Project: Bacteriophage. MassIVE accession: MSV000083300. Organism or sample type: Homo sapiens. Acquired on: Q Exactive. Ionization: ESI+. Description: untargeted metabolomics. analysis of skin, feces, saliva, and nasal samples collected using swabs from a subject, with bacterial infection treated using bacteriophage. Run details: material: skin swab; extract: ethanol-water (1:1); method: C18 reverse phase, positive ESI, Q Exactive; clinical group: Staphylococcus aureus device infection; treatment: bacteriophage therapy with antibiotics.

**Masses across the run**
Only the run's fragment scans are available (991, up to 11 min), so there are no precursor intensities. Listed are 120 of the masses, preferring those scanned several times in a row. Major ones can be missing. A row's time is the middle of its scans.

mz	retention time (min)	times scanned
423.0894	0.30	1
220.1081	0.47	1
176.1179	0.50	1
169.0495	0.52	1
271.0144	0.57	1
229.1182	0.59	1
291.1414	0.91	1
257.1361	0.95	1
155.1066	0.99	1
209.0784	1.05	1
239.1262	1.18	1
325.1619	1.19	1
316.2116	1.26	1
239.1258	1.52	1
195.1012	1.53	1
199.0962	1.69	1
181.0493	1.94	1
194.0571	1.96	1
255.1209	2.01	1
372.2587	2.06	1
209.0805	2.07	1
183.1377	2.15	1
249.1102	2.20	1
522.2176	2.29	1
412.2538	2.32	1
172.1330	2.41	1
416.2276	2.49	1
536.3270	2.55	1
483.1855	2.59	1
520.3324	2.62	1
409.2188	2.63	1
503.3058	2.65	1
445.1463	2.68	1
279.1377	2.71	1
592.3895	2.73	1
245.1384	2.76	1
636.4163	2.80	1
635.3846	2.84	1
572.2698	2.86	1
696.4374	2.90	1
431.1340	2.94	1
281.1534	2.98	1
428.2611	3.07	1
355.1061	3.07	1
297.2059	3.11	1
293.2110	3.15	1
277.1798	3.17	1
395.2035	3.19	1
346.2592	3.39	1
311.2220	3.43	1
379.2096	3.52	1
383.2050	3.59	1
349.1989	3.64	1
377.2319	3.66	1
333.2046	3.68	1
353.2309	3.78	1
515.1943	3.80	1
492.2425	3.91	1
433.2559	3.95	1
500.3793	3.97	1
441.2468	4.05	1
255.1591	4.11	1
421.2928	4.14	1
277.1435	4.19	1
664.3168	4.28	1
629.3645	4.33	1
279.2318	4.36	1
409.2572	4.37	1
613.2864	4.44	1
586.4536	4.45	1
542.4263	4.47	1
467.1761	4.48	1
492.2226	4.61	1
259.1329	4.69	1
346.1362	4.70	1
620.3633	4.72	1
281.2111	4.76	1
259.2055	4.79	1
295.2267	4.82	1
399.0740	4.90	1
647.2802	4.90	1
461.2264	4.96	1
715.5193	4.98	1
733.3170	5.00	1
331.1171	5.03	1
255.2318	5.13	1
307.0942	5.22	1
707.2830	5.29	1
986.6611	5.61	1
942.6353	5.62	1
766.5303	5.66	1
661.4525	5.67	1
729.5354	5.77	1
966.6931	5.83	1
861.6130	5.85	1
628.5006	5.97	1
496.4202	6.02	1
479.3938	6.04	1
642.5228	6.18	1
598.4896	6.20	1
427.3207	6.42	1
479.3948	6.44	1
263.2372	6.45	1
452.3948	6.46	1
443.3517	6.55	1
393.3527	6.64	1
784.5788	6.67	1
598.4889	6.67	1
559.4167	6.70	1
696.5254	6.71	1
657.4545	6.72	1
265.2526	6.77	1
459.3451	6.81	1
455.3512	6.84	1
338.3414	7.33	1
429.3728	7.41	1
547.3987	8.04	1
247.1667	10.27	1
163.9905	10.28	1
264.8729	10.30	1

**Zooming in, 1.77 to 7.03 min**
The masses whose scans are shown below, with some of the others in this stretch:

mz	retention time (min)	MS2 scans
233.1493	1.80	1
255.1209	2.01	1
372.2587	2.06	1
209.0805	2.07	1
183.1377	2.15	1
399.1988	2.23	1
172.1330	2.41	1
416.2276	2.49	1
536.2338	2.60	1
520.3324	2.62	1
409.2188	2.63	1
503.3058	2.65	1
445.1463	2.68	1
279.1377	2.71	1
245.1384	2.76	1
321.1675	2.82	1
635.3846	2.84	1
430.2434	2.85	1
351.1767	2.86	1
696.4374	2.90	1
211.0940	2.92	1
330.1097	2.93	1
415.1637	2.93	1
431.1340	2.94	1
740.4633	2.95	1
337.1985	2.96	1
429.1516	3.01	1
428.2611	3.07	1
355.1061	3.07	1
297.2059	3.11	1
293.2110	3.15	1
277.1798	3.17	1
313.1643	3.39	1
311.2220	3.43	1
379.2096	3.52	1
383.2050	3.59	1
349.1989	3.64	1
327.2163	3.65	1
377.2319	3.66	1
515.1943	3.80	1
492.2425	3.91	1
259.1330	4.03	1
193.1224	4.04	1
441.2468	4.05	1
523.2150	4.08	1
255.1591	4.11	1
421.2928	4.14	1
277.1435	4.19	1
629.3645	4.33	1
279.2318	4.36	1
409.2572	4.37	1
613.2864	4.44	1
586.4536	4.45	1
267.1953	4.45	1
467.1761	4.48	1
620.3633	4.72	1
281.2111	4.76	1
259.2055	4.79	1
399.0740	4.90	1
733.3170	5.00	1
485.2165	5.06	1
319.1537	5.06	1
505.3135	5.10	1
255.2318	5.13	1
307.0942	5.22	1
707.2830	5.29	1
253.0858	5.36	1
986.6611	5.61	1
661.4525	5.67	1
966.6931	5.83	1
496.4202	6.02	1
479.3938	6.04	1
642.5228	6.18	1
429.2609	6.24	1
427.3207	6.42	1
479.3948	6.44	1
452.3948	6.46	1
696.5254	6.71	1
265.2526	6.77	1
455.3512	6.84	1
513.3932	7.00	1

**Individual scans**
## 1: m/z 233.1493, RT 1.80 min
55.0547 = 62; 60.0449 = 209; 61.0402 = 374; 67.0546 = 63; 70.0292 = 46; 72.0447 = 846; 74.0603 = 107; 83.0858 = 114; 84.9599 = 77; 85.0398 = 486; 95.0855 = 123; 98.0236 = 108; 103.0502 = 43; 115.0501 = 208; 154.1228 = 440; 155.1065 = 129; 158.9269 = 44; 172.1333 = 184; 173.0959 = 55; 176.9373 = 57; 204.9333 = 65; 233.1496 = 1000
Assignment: Peaks explained: 154.1228 C9H16NO+, 85.0398 C3H5N2O+, 72.0447 C3H6NO+. The ion is C10H21N2O4+.

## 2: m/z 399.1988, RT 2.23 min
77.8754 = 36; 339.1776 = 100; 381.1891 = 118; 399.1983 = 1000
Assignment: The ion is C18H32NaO8+.

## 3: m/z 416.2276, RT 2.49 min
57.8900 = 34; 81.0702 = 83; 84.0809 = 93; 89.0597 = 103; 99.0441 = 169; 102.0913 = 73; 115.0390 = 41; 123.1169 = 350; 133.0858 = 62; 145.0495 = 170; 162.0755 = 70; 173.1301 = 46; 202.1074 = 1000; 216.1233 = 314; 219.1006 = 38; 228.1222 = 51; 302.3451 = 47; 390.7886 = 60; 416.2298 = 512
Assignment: Ion C20H34NO8+, likely [M+H]+ of C20H33NO8; structure open.

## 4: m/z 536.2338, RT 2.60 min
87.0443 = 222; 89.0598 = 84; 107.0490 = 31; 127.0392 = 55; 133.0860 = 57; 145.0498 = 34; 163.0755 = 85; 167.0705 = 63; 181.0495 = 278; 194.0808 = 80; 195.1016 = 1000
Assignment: Ion C23H38NO13+, likely [M+NH4]+ of C23H34O13; structure open.

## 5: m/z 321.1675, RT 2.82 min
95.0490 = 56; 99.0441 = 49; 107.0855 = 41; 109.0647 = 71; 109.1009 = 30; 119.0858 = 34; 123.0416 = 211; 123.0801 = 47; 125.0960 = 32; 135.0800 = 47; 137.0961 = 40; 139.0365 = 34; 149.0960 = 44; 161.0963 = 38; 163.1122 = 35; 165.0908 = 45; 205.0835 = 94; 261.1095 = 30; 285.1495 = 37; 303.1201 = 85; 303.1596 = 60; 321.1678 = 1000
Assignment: Ion C16H26NaO5+, likely [M+Na]+ of C16H26O5; structure open.
Candidates for C16H26O5 [M+Na]+, with the chance of each: 14% Artemether, COC1OC2OC3(C)CCC4C(C)CCC(C1C)C24OO3; 86% none of these

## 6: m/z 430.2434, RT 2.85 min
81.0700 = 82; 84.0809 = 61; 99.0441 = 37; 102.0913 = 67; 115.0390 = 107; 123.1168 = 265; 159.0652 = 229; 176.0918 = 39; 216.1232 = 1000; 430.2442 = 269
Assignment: Fragment formulas: 216.1232 C10H18NO4+, 123.1168 C9H15+. The ion is C21H36NO8+.

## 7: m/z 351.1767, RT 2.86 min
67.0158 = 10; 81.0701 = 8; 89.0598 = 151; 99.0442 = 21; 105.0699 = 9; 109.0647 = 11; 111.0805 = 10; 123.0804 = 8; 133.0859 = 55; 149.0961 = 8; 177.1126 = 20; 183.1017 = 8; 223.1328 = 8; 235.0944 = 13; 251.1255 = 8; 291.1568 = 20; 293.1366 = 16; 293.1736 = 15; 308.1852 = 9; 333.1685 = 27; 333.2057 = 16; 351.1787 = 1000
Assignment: Mass differences fit C2H4O2 to 291.1568. Ion C17H28NaO6+, likely [M+Na]+ of C17H28O6; structure open.

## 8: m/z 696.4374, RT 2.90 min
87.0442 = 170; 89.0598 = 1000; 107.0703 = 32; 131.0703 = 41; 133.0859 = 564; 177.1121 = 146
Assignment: Assigned ions: 177.1121 C8H17O4+, 133.0859 C6H13O3+, 131.0703 C6H11O3+, 89.0598 C4H9O2+, 87.0442 C4H7O2+. [M+NH4]+ of C30H62O16, probably HO-PEG15-OH, OCCOCCOCCOCCOCCOCCOCCOCCOCCOCCOCCOCCOCCOCCOCCO.
Candidates for C30H62O16 [M+NH4]+, with the chance of each: 89% HO-PEG15-OH, OCCOCCOCCOCCOCCOCCOCCOCCOCCOCCOCCOCCOCCOCCOCCO; 11% none of these

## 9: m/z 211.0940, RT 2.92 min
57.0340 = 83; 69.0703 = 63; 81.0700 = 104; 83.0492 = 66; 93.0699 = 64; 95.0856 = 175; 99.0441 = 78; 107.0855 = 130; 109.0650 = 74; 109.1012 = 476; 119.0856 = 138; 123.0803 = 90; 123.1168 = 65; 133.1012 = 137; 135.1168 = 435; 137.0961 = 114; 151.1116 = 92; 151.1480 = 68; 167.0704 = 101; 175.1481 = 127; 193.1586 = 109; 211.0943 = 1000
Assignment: Peaks explained: 119.0856 C9H11+, 109.1012 C8H13+, 95.0856 C7H11+. Ion C9H16NaO4+, likely [M+Na]+ of C9H16O4; structure open.
Candidates for C9H16O4 [M+Na]+, with the chance of each: 11% Azelaic acid, O=C(O)CCCCCCCC(=O)O; 4% 4,6-dihydroxy-3,5,7-trimethyloxepan-2-one, CC1OC(=O)C(C)C(O)C(C)C1O; 85% none of these

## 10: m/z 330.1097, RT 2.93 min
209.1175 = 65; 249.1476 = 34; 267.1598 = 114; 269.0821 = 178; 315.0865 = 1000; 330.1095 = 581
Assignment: Likely metal adduct ion.

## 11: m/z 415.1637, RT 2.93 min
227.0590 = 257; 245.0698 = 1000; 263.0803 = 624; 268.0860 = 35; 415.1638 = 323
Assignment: No formula scored well. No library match.

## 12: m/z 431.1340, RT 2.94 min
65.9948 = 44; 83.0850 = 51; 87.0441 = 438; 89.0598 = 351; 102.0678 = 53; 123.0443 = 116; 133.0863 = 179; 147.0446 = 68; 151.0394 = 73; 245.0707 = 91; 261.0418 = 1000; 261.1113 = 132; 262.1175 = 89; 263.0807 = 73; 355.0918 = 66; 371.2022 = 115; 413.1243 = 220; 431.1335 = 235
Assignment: Mass differences fit H2O to 413.1243. Low-mass fragments fit 133.0863 C6H13O3+, 123.0443 C7H7O2+, 89.0598 C4H9O2+, 87.0441 C4H7O2+. No formula scored well. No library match.

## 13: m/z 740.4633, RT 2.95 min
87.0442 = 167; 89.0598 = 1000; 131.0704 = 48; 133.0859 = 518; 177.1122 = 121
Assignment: [M+NH4]+ of C32H66O17, probably HO-PEG16-OH, OCCOCCOCCOCCOCCOCCOCCOCCOCCOCCOCCOCCOCCOCCOCCOCCO.
Candidates for C32H66O17 [M+NH4]+, with the chance of each: 84% HO-PEG16-OH, OCCOCCOCCOCCOCCOCCOCCOCCOCCOCCOCCOCCOCCOCCOCCOCCO; 16% none of these

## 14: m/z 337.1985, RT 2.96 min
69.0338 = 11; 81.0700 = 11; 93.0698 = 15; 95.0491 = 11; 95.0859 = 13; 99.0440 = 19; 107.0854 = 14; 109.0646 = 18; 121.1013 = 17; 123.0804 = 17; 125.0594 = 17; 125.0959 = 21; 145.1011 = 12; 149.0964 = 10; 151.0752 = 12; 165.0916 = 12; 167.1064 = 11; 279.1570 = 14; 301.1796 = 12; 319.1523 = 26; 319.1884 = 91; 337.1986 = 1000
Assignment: Mass differences fit H2O to 319.1884. Best ion formula, uncertain: C17H30NaO5+. This scan alone may not settle the call.

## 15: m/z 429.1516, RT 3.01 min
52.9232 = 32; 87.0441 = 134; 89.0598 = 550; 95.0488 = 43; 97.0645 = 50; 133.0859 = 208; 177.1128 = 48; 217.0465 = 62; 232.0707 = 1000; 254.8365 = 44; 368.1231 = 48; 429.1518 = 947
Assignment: Assigned product ions: 133.0859 C6H13O3+, 89.0598 C4H9O2+, 87.0441 C4H7O2+. Ion C21H26NaO8+, likely [M+Na]+ of C21H26O8; structure open.
Candidates for C21H26O8 [M+Na]+, with the chance of each: 45% COc1cc(C(O)C(CO)Oc2c(OC)cc(C=CCO)cc2OC)ccc1O; 3% COc1cc(C(O)C(C)Oc2c(OC)cc(C=CCO)cc2OC)cc(O)c1O (in silico); 52% none of these

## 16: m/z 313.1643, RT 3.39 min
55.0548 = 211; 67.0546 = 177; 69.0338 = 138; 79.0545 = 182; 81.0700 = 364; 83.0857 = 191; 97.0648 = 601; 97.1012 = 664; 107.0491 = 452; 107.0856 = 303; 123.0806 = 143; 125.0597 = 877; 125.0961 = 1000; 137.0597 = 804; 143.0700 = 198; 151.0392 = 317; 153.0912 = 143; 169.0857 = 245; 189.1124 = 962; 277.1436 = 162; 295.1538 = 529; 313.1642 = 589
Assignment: The ion is C16H25O6+.

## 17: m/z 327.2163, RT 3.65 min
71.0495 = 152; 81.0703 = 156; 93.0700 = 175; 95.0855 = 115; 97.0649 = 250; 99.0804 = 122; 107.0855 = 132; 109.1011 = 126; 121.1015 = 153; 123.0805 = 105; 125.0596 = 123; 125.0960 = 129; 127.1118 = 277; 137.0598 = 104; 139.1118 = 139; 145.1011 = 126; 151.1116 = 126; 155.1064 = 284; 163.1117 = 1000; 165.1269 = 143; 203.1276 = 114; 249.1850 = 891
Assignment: Fragments: 249.1850 C16H25O2+, 163.1117 C11H15O+, 155.1064 C9H15O2+, 127.1118 C8H15O+. The ion is C18H31O5+.

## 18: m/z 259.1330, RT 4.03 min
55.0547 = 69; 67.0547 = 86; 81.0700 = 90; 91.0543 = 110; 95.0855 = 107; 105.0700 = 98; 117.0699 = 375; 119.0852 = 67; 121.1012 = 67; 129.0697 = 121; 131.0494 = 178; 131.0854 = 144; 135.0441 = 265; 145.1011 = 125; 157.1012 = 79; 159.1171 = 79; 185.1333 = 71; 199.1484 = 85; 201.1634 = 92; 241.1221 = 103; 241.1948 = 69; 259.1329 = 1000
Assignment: The ion is C16H19O3+.
Candidates for C16H20O4 [M+H-H2O]+, with the chance of each: 16% O=C(O)CCCCCCC=Cc1ccc(C(=O)O)cc1 (in silico); 84% none of these

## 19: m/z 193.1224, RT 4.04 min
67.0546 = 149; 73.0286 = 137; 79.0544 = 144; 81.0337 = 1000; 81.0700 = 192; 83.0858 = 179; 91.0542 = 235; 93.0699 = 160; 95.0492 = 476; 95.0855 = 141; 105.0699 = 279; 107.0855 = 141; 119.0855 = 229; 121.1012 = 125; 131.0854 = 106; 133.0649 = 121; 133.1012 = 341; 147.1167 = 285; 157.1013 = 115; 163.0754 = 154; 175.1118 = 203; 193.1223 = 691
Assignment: Assigned ions: 133.1012 C10H13+, 95.0492 C6H7O+, 81.0337 C5H5O+. The ion is C12H17O2+.

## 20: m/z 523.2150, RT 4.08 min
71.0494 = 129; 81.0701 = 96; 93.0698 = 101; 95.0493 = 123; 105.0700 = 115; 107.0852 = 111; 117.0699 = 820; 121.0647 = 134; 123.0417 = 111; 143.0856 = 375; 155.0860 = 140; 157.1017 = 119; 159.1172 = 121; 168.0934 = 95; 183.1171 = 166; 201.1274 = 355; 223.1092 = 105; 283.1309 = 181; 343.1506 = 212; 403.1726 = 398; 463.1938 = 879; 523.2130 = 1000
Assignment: Fragment formulas: 463.1938 C22H32NaO9+, 403.1726 C20H28NaO7+, 343.1506 C18H24NaO5+, 201.1274 C14H17O+, 143.0856 C11H11+, 117.0699 C9H9+. Ion C24H36NaO11+, likely [M+Na]+ of C24H36O11; structure open.

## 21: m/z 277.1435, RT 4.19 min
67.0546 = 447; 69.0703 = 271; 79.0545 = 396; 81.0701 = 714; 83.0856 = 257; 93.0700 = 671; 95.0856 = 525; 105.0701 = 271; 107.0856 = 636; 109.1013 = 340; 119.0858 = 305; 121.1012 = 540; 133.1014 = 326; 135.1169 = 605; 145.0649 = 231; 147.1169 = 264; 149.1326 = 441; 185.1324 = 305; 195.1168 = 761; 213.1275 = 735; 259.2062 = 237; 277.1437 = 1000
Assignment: The ion is C16H21O4+.

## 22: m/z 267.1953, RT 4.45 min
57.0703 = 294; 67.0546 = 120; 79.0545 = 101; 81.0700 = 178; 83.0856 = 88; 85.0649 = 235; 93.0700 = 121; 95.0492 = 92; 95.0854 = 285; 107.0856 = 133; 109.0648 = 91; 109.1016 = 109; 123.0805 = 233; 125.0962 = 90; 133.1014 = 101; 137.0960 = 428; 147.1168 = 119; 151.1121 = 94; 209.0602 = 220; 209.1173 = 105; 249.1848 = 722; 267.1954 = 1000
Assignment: Assigned ions: 249.1848 C16H25O2+, 137.0960 C9H13O+, 95.0854 C7H11+, 57.0703 C4H9+. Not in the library, but it fragments like FA 18:3;O offset by -28.0313 = -C2H4. Formula C16H26O3, [M+H]+. The link is tentative.

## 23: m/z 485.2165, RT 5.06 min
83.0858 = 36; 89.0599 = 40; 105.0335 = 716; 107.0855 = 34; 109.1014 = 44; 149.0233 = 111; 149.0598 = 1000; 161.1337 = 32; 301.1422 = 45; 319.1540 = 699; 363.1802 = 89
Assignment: The ion is C27H33O8+.

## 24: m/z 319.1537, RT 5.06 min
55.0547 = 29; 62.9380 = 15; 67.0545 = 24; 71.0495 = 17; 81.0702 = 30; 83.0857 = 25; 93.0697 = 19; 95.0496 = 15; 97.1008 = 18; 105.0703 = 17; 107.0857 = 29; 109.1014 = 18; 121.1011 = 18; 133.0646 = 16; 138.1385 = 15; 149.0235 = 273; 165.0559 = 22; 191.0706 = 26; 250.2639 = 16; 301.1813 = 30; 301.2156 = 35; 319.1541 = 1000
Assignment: Assigned ions: 149.0235 C8H5O3+, 107.0857 C8H11+, 81.0702 C6H9+. The ion is C18H23O5+.

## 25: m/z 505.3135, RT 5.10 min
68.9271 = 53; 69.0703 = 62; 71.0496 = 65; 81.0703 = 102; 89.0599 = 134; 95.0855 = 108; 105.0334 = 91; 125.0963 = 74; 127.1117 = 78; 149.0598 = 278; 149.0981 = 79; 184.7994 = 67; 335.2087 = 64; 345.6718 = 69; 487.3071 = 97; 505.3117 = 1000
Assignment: The ion is C27H46NaO7+. This ion alone may not settle the call.

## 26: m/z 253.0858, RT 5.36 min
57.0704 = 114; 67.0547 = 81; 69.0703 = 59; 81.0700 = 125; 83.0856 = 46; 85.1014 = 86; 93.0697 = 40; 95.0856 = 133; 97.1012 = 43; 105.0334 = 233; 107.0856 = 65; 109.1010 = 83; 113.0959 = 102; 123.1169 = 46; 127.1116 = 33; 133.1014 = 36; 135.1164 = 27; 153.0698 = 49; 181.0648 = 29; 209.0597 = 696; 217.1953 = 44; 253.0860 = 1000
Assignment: The ion is C16H13O3+.

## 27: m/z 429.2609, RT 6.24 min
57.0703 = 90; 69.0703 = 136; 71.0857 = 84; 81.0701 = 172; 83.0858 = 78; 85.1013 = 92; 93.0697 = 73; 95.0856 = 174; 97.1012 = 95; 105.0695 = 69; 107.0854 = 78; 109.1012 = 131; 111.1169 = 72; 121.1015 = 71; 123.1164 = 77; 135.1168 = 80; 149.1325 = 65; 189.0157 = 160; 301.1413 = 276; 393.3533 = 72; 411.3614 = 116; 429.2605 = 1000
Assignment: Ion C24H38NaO5+, likely [M+Na]+ of C24H38O5; structure open.

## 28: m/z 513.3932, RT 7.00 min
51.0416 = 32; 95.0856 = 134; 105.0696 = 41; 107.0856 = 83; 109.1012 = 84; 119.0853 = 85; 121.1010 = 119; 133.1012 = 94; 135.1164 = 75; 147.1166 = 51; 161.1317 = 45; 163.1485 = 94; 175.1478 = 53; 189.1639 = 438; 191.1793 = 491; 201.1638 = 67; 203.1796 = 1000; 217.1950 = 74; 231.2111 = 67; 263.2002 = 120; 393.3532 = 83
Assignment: Assigned product ions: 263.2002 C17H27O2+, 203.1796 C15H23+, 191.1793 C14H23+, 189.1639 C14H21+, 121.1010 C9H13+, 95.0856 C7H11+. The ion is C33H53O4+.

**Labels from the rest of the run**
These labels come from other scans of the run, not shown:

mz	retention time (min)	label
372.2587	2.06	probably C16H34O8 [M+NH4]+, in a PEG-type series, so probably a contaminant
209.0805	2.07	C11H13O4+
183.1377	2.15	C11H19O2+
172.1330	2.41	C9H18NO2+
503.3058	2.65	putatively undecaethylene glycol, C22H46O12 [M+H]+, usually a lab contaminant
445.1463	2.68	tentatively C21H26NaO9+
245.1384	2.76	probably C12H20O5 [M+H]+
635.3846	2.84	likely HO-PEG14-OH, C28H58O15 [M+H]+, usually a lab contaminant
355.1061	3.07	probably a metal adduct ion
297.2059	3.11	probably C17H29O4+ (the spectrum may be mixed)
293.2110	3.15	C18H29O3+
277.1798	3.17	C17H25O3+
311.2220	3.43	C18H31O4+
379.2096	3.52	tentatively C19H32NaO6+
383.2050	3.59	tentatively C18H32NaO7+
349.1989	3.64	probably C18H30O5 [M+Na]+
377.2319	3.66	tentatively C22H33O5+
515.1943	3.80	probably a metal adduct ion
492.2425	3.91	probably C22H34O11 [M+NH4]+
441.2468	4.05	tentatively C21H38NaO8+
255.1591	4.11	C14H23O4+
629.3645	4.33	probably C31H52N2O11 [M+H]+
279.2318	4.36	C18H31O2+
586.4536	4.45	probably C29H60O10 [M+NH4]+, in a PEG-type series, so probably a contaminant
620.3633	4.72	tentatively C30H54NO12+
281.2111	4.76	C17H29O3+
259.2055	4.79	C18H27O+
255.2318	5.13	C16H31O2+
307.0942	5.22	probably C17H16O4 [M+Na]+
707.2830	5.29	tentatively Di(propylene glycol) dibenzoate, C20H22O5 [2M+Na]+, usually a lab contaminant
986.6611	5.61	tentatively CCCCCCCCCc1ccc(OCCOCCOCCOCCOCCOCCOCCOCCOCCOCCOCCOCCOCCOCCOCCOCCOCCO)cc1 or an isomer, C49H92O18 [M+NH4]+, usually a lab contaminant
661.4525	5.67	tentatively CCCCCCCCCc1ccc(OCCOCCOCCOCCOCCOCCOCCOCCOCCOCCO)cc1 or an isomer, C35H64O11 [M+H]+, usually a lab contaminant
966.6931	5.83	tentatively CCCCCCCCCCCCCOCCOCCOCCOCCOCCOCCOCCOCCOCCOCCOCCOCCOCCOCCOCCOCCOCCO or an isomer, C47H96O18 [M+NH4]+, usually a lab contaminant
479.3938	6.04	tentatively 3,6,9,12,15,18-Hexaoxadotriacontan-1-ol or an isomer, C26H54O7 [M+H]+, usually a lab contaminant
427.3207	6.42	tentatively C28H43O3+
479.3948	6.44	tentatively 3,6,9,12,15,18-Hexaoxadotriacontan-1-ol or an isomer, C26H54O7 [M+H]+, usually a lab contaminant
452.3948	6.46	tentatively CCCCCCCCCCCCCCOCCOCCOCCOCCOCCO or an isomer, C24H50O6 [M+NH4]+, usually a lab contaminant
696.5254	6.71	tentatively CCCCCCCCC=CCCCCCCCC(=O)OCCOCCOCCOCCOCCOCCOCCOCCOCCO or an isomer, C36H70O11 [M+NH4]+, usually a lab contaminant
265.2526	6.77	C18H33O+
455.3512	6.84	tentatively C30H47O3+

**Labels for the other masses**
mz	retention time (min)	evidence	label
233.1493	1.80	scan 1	C10H21N2O4+
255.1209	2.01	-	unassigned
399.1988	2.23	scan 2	C18H32NaO8+
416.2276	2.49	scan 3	probably C20H33NO8 [M+H]+
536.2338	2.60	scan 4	probably C23H34O13 [M+NH4]+
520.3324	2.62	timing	probably [M+NH4]+ of the molecule that gives 503.3058 (putatively undecaethylene glycol), usually a lab contaminant
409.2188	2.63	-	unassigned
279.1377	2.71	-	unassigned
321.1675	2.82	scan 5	probably C16H26O5 [M+Na]+
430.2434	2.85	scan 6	C21H36NO8+
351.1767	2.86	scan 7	probably C17H28O6 [M+Na]+
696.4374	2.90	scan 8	likely HO-PEG15-OH, C30H62O16 [M+NH4]+, usually a lab contaminant
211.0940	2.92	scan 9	probably C9H16O4 [M+Na]+
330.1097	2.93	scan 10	probably a metal adduct ion
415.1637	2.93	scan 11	unassigned
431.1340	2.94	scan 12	unassigned
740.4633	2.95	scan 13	likely HO-PEG16-OH, C32H66O17 [M+NH4]+, usually a lab contaminant
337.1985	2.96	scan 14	tentatively C17H30NaO5+
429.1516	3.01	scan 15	probably C21H26O8 [M+Na]+
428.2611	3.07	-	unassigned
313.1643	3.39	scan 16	C16H25O6+
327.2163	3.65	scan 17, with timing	probably [M+H]+ of the molecule that gives 349.1989 (C18H30O5)
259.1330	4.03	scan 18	C16H19O3+
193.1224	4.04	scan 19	C12H17O2+
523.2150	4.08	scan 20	probably C24H36O11 [M+Na]+
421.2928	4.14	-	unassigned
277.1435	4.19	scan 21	C16H21O4+
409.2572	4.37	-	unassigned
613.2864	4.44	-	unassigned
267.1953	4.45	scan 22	probably C16H26O3 [M+H]+
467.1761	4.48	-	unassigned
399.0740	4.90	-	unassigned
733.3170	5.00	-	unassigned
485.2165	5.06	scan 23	C27H33O8+
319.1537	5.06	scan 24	C18H23O5+
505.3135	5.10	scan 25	probably C27H46NaO7+
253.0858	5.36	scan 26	C16H13O3+
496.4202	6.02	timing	probably [M+NH4]+ of the molecule that gives 479.3938 (tentatively 3,6,9,12,15,18-Hexaoxadotriacontan-1-ol or an isomer), usually a lab contaminant
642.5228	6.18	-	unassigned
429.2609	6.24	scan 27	probably C24H38O5 [M+Na]+
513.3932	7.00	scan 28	C33H53O4+

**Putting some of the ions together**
- At 2.65 min, 2 masses probably come from one molecule, putatively undecaethylene glycol (C22H46O12), usually a lab contaminant: 503.3058 [M+H]+ and 520.3324 [M+NH4]+.
- At 3.64 min, 2 masses probably come from one molecule, C18H30O5: 349.1989 [M+Na]+ and 327.2163 [M+H]+.
- At 6.04 min, 2 masses probably come from one molecule, tentatively 3,6,9,12,15,18-Hexaoxadotriacontan-1-ol or an isomer (C26H54O7), usually a lab contaminant: 479.3938 [M+H]+ and 496.4202 [M+NH4]+.